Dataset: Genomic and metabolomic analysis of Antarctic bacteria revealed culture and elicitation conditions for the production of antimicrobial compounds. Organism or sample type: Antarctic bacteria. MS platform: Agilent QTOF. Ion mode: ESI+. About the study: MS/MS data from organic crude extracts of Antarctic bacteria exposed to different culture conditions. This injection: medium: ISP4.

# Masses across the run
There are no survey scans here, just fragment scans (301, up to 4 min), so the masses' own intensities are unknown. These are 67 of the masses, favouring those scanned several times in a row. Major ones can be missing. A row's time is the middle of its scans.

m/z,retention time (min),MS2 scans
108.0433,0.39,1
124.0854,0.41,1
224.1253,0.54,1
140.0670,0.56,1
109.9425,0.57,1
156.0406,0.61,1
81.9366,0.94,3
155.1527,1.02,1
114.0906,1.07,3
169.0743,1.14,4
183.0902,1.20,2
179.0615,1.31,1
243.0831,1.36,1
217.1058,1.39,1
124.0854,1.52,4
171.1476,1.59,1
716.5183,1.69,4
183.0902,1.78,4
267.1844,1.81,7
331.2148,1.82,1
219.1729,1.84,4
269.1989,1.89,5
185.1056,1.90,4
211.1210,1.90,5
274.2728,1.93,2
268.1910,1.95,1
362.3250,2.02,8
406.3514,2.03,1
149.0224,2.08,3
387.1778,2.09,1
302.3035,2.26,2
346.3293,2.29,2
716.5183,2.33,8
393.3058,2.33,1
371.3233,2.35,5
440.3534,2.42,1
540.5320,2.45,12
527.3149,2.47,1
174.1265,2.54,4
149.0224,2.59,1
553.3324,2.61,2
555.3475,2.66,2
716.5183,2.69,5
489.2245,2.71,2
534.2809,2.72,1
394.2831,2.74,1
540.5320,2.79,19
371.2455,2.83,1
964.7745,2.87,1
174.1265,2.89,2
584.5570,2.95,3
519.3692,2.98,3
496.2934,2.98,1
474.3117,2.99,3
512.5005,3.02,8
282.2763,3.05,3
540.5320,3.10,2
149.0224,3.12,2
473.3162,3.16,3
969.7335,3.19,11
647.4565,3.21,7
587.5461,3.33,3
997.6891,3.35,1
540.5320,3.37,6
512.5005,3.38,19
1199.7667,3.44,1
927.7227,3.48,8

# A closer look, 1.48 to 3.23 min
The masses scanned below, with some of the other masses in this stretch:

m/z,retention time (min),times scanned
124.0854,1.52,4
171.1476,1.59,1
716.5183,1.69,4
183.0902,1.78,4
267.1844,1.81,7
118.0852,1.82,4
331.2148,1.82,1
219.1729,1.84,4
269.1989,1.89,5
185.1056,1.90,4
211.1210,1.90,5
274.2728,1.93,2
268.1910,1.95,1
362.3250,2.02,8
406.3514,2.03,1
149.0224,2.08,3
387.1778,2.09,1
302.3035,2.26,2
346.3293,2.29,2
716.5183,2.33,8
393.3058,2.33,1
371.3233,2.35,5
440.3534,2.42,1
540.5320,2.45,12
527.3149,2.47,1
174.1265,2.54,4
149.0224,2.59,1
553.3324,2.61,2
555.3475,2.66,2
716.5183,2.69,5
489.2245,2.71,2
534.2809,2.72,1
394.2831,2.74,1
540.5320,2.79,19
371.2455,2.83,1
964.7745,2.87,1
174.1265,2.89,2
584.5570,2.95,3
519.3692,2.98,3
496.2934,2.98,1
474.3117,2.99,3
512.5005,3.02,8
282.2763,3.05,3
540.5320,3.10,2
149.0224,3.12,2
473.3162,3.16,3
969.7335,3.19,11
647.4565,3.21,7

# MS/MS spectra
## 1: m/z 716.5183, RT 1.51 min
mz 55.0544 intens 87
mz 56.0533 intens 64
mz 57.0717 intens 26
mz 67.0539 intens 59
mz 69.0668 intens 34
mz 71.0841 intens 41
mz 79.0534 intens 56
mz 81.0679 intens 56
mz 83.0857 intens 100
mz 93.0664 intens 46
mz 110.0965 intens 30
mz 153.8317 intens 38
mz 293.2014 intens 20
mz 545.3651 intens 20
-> Tentative composition C39H75NO8P+. (p = 0.70). Likely class: Glycerophospholipids.
Annotated peaks:
55.0544 C4H7+
67.0539 C5H7+
71.0841 C5H11+
79.0534 C6H7+
83.0857 C6H11+

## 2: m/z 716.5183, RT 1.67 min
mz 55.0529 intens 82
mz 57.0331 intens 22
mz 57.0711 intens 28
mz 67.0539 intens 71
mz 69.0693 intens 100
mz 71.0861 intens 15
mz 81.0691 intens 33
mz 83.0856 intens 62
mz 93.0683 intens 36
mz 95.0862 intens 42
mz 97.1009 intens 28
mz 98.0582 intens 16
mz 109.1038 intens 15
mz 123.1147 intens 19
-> C39H75NO8P+; most likely C39H74NO8P as [M+H]+. No structure assigned. (p = 0.79). Likely class: Glycerophospholipids.
Annotated peaks:
55.0529 C4H7+
57.0331 C3H5O+
57.0711 C4H9+
67.0539 C5H7+
69.0693 C5H9+
71.0861 C5H11+
81.0691 C6H9+
83.0856 C6H11+
93.0683 C7H9+
95.0862 C7H11+
97.1009 C7H13+
98.0582 C5H8NO+

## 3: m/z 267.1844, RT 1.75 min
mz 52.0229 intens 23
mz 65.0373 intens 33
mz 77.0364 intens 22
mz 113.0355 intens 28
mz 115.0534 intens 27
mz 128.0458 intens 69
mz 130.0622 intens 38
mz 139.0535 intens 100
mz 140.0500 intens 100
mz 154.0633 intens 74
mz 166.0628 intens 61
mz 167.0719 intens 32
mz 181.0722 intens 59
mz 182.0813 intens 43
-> Likely calcium adduct ion: CaC14H29NO+. (p = 0.55)

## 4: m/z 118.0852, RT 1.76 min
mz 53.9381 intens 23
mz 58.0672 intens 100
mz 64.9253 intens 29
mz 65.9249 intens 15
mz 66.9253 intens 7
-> The ion is C5H12NO2+. A better scan would help confirm this. Much of the strong signal is not assigned to this ion.

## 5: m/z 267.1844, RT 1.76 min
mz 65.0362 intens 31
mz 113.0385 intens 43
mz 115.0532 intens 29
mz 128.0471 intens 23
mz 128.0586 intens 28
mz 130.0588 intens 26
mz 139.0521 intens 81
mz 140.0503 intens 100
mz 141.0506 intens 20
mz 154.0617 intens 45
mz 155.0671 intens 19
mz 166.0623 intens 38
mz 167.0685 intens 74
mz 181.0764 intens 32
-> Likely calcium adduct ion: CaC14H29NO+. (p = 0.55)

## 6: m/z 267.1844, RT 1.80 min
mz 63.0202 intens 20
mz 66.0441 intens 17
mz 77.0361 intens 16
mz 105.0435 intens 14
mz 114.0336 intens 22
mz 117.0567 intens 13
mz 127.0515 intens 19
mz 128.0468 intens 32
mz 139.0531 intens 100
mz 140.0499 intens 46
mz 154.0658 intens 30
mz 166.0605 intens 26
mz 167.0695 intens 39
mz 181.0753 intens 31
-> The ion is C18H23N2+. A better scan would help confirm this. (p = 0.97).
Annotated peaks:
105.0435 C6H5N2+
139.0531 C11H7+
140.0499 C10H6N+
154.0658 C11H8N+
181.0753 C12H9N2+ (C6H14 lost)

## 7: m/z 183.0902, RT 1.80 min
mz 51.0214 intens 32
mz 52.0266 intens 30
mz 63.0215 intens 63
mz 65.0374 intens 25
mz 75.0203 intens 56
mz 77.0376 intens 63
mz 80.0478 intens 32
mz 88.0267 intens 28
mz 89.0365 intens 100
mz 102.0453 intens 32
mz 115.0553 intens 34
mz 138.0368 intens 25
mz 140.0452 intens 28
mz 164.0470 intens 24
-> C12H11N2+; most likely C12H10N2 as [M+H]+. No structure assigned. Much of the strong signal is not assigned to this ion.

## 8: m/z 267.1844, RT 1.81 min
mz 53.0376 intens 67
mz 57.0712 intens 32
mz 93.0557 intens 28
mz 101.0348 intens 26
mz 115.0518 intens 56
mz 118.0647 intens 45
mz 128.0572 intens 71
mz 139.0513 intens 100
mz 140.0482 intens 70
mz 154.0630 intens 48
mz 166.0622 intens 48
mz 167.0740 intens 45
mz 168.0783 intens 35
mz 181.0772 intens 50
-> The ion is C18H23N2+. A better scan would help confirm this. (p = 0.97).
Annotated peaks:
53.0376 C4H5+
57.0712 C4H9+
118.0647 C8H8N+
140.0482 C10H6N+
154.0630 C11H8N+
181.0772 C12H9N2+ (C6H14 lost)

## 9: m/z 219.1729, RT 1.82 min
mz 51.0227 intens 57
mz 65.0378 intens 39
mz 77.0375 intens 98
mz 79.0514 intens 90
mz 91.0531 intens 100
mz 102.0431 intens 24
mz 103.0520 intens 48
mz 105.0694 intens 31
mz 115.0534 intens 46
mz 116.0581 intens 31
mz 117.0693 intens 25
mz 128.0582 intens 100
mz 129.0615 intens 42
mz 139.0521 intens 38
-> The ion is C15H23O+. A better scan would help confirm this. Much of the strong signal is not assigned to this ion.

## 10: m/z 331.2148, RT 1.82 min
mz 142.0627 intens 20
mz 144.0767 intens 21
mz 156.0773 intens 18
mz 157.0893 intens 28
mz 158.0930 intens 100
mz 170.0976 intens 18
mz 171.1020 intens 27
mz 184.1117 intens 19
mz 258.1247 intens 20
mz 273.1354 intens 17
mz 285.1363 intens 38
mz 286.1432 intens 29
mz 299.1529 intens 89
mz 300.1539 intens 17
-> Tentative composition C23H27N2+. A better scan would help confirm this. Much of the strong signal is not assigned to this ion.

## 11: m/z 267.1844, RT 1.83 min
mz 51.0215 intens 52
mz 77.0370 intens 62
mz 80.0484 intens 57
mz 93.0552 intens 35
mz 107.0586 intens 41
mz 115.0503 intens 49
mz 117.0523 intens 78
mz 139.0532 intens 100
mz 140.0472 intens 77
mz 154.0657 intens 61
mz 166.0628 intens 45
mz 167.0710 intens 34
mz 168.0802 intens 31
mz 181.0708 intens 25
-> Tentative composition C18H23N2+. Much of the strong signal is not assigned to this ion.

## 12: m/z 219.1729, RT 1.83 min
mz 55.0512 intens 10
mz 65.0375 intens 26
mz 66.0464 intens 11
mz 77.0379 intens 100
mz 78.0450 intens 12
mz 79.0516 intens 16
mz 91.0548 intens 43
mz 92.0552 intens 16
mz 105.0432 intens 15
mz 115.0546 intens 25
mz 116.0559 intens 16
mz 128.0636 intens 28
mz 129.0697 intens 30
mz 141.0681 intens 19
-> The ion is C15H23O+. A better scan would help confirm this. (p = 0.96).
Annotated peaks:
65.0375 C5H5+
77.0379 C6H5+
91.0548 C7H7+
115.0546 C9H7+

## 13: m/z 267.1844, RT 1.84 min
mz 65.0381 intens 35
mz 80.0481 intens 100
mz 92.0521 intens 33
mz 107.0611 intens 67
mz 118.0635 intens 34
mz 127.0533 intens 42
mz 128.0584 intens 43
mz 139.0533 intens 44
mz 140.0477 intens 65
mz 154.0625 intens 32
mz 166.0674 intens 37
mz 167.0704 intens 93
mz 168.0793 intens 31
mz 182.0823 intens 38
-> The ion is C18H23N2+. A better scan would help confirm this. (p = 0.97).
Annotated peaks:
65.0381 C5H5+
80.0481 C5H6N+
107.0611 C6H7N2+
118.0635 C8H8N+
127.0533 C10H7+
139.0533 C11H7+
140.0477 C10H6N+
168.0793 C12H10N+ (C6H13N lost)

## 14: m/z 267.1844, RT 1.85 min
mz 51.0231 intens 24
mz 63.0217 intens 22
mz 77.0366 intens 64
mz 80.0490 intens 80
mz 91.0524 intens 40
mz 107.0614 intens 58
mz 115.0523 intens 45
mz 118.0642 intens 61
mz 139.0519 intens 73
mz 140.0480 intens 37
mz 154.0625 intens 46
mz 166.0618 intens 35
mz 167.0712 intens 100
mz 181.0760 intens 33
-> C18H23N2+; most likely C18H22N2 as [M+H]+. No structure assigned. (p = 0.75).
Annotated peaks:
51.0231 C4H3+
63.0217 C5H3+
80.0490 C5H6N+
91.0524 C7H7+
107.0614 C6H7N2+
115.0523 C9H7+
118.0642 C8H8N+
140.0480 C10H6N+
181.0760 C12H9N2+ (C6H14 lost)
Ranked candidates for C18H22N2 [M+H]+:
1-N-cyclohexyl-4-N-phenylbenzene-1,4-diamine, c1ccc(Nc2ccc(NC3CCCCC3)cc2)cc1: 17%
none of these: 83%

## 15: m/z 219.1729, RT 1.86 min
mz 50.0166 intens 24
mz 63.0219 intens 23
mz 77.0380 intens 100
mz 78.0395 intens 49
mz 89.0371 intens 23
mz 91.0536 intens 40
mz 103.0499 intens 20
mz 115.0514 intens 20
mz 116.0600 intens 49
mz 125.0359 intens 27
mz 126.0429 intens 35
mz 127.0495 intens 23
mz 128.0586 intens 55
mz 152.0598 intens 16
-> The ion is C15H23O+. A better scan would help confirm this. Much of the strong signal is not assigned to this ion.

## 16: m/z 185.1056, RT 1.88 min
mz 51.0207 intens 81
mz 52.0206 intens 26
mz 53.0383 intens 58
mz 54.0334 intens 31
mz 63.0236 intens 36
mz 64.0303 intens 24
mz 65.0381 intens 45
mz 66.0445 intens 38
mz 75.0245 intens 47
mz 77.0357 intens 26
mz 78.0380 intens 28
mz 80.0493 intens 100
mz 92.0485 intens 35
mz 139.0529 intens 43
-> The ion is C12H13N2+. A better scan would help confirm this. Much of the strong signal is not assigned to this ion.

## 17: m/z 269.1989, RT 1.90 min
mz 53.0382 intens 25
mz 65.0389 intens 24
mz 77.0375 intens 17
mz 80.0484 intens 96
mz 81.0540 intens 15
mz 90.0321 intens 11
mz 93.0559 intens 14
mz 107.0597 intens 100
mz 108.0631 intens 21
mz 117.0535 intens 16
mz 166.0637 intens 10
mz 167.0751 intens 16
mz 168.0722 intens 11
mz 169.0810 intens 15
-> [M+H]+ of C18H24N2, probably 6PPD, CC(C)CC(C)Nc1ccc(Nc2ccccc2)cc1. (p = 0.87). Likely class: Organonitrogen compounds.
Annotated peaks:
53.0382 C4H5+
65.0389 C5H5+
77.0375 C6H5+ phenyl
80.0484 C5H6N+
90.0321 C6H4N+
107.0597 C6H7N2+
Ranked candidates for C18H24N2 [M+H]+:
6PPD, CC(C)CC(C)Nc1ccc(Nc2ccccc2)cc1: 87%
4-N-hexan-2-yl-1-N-phenylbenzene-1,4-diamine, CCCCC(C)Nc1ccc(Nc2ccccc2)cc1: 4%
none of these: 9%

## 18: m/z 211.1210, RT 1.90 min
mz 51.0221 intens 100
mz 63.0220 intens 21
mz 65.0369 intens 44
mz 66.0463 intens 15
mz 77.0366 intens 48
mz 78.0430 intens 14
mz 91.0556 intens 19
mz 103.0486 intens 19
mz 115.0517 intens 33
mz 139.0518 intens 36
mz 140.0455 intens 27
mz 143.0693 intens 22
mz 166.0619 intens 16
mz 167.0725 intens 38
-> The ion is C14H15N2+. A better scan would help confirm this. Much of the strong signal is not assigned to this ion.

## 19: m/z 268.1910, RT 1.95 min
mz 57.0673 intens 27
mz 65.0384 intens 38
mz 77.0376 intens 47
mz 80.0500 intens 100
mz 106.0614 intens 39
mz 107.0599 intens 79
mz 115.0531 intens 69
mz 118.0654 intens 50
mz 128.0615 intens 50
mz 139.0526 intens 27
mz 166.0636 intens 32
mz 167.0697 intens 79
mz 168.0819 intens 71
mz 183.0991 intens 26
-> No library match. No formula scored well. Small ions: 80.0500 C5H6N+.

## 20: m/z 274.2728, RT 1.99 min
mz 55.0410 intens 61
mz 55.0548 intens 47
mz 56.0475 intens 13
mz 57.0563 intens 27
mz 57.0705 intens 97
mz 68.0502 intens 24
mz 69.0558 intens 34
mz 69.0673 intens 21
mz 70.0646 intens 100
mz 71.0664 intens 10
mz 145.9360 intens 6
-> Likely Lauryldiethanolamine, CCCCCCCCCCCCN(CCO)CCO or a close isomer (C16H35NO2, [M+H]+). (p = 0.81). Likely class: Organonitrogen compounds.
Annotated peaks:
55.0548 C4H7+
57.0705 C4H9+
68.0502 C4H6N+
70.0646 C4H8N+

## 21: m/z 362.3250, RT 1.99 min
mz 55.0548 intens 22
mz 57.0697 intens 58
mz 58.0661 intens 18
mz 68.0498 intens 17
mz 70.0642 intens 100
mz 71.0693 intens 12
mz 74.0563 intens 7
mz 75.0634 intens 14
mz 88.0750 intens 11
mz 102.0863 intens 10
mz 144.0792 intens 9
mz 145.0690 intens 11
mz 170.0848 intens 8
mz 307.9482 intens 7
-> C20H44NO4+; most likely C20H43NO4 as [M+H]+. No structure assigned. (p = 0.92). Likely class: Organonitrogen compounds.
Annotated peaks:
55.0548 C4H7+
57.0697 C4H9+
58.0661 C3H8N+
68.0498 C4H6N+
70.0642 C4H8N+
88.0750 C4H10NO+
Ranked candidates for C20H43NO4 [M+H]+:
CCCCCCCCCCCCN(CCOCCO)CCOCCO: 22%
CCCCCCCCCCCCOCCOCCN(CCO)CCO (in silico): 5%
none of these: 73%

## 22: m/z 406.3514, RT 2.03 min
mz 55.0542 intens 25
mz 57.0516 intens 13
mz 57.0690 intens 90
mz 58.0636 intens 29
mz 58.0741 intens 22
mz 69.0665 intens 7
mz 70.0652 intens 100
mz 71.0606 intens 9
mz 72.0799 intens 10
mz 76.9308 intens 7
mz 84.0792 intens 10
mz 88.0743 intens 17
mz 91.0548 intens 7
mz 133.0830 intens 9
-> Tentative composition C22H48NO5+. (p = 0.54).
Annotated peaks:
55.0542 C4H7+
57.0690 C4H9+
58.0636 C3H8N+
70.0652 C4H8N+
72.0799 C4H10N+
84.0792 C5H10N+
88.0743 C4H10NO+
91.0548 C7H7+
Ranked candidates for C22H47NO5 [M+H]+:
CCCCCCCCCCCCN(CCO)CCOCCOCCOCCO: 32%
none of these: 68%

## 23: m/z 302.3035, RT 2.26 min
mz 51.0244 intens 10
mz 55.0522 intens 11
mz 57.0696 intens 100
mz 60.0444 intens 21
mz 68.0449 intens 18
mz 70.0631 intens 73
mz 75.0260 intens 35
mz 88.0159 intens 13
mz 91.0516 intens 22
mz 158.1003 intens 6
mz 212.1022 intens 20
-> The ion is C18H40NO2+. A better scan would help confirm this. Much of the strong signal is not assigned to this ion.

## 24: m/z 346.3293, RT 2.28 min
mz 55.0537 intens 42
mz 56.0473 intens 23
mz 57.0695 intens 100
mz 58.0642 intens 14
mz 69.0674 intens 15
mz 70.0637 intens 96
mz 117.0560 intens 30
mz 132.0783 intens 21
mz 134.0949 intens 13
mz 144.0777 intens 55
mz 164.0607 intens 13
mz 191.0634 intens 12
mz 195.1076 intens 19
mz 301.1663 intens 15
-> The ion is C20H44NO3+. A better scan would help confirm this. (p = 0.92).
Annotated peaks:
55.0537 C4H7+
57.0695 C4H9+
58.0642 C3H8N+
70.0637 C4H8N+

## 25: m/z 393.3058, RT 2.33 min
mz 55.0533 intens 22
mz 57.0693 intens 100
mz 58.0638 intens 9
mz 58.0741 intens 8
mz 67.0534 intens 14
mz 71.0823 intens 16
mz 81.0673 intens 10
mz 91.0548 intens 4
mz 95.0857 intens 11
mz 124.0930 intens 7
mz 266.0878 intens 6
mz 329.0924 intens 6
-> The ion is C21H42N2NaO3+. This ion alone may not settle the call. (p = 0.95).
Annotated peaks:
55.0533 C4H7+
57.0693 C4H9+
58.0638 C3H8N+
67.0534 C5H7+
91.0548 C7H7+
95.0857 C7H11+

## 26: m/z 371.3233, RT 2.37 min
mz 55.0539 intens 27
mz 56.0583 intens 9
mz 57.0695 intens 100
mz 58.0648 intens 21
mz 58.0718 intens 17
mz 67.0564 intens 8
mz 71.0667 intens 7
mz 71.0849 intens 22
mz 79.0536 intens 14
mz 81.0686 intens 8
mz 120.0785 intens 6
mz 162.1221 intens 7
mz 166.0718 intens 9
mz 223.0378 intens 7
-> The ion is C21H43N2O3+. (p = 0.97).
Annotated peaks:
55.0539 C4H7+
57.0695 C4H9+
58.0648 C3H8N+
71.0849 C5H11+
79.0536 C6H7+
81.0686 C6H9+

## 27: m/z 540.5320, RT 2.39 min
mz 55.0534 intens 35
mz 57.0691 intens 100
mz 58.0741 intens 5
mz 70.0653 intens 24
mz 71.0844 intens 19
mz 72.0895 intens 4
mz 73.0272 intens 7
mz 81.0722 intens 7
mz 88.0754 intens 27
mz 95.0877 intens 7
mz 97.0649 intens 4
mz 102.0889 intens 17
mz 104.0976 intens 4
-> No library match. Formula candidates: C34H70NO3+ 0.72. Top candidate: [M+H]+ of C34H69NO3. Assuming C34H70NO3+: peaks explained: 97.0649 C6H9O+, 88.0754 C4H10NO+, 73.0272 C3H5O2+, 71.0844 C5H11+, 70.0653 C4H8N+, 57.0691 C4H9+, 55.0534 C4H7+.

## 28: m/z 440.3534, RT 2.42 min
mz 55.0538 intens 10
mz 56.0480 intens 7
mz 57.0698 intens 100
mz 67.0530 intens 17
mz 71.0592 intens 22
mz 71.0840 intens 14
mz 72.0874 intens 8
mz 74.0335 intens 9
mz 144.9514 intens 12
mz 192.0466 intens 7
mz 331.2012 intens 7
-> Tentative composition C22H50NO7+. A better scan would help confirm this. (p = 0.73).
Annotated peaks:
55.0538 C4H7+
57.0698 C4H9+
67.0530 C5H7+
71.0840 C5H11+
Ranked candidates for C22H46O7 [M+NH4]+:
CCCCCCCCCCOCCOCCOCCOCCOCCOCCO: 27%
none of these: 73%

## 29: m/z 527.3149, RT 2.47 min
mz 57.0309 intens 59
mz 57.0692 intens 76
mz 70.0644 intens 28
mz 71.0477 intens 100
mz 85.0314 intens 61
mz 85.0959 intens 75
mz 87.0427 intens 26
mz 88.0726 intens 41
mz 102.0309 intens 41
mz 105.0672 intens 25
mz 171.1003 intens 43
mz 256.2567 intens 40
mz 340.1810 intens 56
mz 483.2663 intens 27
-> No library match. No formula scored well. Small ions: 87.0427 C4H7O2+, 70.0644 C4H8N+, 57.0692 C4H9+. Often a marker: 70.0644 (proline immonium); isomers are possible.

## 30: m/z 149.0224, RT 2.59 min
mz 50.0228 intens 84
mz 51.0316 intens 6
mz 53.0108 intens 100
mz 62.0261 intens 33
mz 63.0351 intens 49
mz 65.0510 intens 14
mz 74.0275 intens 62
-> Tentative composition C8H5O3+. Much of the strong signal is not assigned to this ion.

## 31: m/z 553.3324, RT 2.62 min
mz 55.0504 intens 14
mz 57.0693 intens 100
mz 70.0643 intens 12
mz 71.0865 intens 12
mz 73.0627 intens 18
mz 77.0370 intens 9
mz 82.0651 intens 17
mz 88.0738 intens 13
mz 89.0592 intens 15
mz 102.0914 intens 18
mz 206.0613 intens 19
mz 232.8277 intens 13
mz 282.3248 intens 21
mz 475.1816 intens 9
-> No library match. No formula scored well. Small ions: 89.0592 C4H9O2+, 88.0738 C4H10NO+, 82.0651 C5H8N+, 71.0865 C5H11+, 70.0643 C4H8N+, 57.0693 C4H9+.

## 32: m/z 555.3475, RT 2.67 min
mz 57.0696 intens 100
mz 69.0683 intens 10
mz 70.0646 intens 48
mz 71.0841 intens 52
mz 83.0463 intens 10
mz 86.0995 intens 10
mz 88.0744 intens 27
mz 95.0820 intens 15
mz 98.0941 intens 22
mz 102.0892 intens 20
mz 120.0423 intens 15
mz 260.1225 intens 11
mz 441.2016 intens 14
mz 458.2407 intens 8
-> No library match. No formula scored well. Small ions: 88.0744 C4H10NO+, 71.0841 C5H11+, 70.0646 C4H8N+, 69.0683 C5H9+, 57.0696 C4H9+. Often a marker: 70.0646 (proline immonium); isomers are possible.

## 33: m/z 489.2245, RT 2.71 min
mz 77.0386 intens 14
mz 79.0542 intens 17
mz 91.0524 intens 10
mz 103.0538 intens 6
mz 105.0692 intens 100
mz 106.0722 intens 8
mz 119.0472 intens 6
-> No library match. No formula scored well. Small ions: 79.0542 C6H7+, 77.0386 C6H5+.

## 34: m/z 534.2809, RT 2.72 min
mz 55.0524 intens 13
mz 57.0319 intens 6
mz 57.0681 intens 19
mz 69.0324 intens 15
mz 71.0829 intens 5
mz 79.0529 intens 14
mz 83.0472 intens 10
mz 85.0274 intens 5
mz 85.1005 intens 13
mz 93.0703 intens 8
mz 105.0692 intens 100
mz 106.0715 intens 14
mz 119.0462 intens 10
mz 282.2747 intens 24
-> Tentative composition C35H37N2O3+. What was isolated is the M+1 isotope of that ion. (p = 0.71)

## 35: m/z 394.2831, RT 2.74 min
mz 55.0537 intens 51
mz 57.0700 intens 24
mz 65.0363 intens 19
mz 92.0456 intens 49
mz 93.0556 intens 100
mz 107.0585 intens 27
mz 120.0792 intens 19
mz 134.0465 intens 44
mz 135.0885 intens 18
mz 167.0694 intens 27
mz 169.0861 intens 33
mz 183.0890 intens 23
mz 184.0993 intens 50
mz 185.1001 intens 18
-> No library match. No formula scored well. Small ions: 57.0700 C4H9+, 55.0537 C4H7+.

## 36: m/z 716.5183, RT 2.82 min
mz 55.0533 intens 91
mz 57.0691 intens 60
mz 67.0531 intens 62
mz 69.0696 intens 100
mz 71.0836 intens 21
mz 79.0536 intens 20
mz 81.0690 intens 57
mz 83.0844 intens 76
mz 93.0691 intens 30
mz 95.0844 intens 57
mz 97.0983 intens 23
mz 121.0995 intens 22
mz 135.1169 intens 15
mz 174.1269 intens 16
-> C39H75NO8P+; most likely C39H74NO8P as [M+H]+. No structure assigned. (p = 0.80). Likely class: Glycerophospholipids.
Annotated peaks:
55.0533 C4H7+
57.0691 C4H9+
67.0531 C5H7+
69.0696 C5H9+
71.0836 C5H11+
79.0536 C6H7+
81.0690 C6H9+
83.0844 C6H11+
93.0691 C7H9+
95.0844 C7H11+
121.0995 C9H13+
135.1169 C10H15+
174.1269 C12H16N+

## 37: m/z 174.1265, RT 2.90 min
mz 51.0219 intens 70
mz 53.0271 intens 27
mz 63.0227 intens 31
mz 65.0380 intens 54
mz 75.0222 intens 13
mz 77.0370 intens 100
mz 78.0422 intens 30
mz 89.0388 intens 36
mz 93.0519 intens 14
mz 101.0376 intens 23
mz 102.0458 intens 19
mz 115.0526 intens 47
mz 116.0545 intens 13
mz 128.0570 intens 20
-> Tentatively 2,2,4-Trimethyl-1,2-dihydroquinoline, CC1=CC(C)(C)Nc2ccccc21 (C12H15N, [M+H]+). (p = 0.54).
Annotated peaks:
51.0219 C4H3+
63.0227 C5H3+
65.0380 C5H5+
77.0370 C6H5+ (C6H11N lost)
89.0388 C7H5+ (C5H11N lost)
101.0376 C8H5+ (C4H11N lost)
115.0526 C9H7+ (C3H9N lost)
Ranked candidates for C12H15N [M+H]+:
2,2,4-Trimethyl-1,2-dihydroquinoline, CC1=CC(C)(C)Nc2ccccc21: 54%
none of these: 46%

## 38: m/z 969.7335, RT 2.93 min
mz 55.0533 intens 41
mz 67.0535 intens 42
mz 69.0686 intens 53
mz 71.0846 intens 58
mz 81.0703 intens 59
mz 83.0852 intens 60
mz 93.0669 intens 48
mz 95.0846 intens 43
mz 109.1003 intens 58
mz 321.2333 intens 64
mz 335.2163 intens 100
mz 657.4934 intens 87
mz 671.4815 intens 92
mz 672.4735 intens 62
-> Tentative composition C57H102NaO10+.
Annotated peaks:
55.0533 C4H7+
67.0535 C5H7+
69.0686 C5H9+
71.0846 C5H11+
81.0703 C6H9+
83.0852 C6H11+
95.0846 C7H11+
109.1003 C8H13+
335.2163 C18H32NaO4+

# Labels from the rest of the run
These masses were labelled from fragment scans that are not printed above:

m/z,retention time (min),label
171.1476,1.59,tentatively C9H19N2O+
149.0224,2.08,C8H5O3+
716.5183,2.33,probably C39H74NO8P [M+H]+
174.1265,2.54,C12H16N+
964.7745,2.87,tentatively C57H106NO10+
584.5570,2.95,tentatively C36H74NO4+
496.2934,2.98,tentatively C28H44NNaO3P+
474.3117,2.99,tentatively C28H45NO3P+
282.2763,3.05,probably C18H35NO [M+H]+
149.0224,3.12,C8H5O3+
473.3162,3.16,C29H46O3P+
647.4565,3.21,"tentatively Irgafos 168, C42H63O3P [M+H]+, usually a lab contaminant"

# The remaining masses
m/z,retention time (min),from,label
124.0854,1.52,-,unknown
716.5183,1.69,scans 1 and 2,probably C39H74NO8P [M+H]+
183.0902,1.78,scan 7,probably C12H10N2 [M+H]+ (the spectrum may be mixed)
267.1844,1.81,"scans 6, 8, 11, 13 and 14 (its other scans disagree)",probably C18H22N2 [M+H]+
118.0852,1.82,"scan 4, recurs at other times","probably C5H12NO2+ (the spectrum may be mixed) (perhaps background, or a peak's tail)"
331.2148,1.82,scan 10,tentatively C23H27N2+ (the spectrum may be mixed)
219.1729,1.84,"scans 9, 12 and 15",probably C15H23O+ (the spectrum may be mixed)
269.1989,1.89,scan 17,"likely 6PPD, C18H24N2 [M+H]+, usually a lab contaminant"
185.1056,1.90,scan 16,probably C12H13N2+ (the spectrum may be mixed)
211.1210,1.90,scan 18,probably C14H15N2+ (the spectrum may be mixed)
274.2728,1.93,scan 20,"likely Lauryldiethanolamine or an isomer, C16H35NO2 [M+H]+, usually a lab contaminant"
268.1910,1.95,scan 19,unknown
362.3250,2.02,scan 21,probably C20H43NO4 [M+H]+
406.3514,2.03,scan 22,tentatively C22H48NO5+
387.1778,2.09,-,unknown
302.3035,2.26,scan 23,probably C18H40NO2+ (the spectrum may be mixed)
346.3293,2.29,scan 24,probably C20H44NO3+
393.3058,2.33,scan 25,probably C21H42N2NaO3+
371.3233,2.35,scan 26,C21H43N2O3+
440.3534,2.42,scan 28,tentatively C22H50NO7+
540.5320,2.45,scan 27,unknown
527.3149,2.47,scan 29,unknown
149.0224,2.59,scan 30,tentatively C8H5O3+ (the spectrum may be mixed)
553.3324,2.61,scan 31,unknown
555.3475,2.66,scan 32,unknown
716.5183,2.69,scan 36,probably C39H74NO8P [M+H]+
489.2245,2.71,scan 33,unknown
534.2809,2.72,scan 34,perhaps an isotope peak of C35H37N2O3+
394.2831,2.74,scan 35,unknown
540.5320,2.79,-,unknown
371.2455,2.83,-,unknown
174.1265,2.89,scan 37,"tentatively 2,2,4-Trimethyl-1,2-dihydroquinoline, C12H15N [M+H]+, usually a lab contaminant"
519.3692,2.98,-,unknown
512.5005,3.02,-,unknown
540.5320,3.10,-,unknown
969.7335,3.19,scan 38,tentatively C57H102NaO10+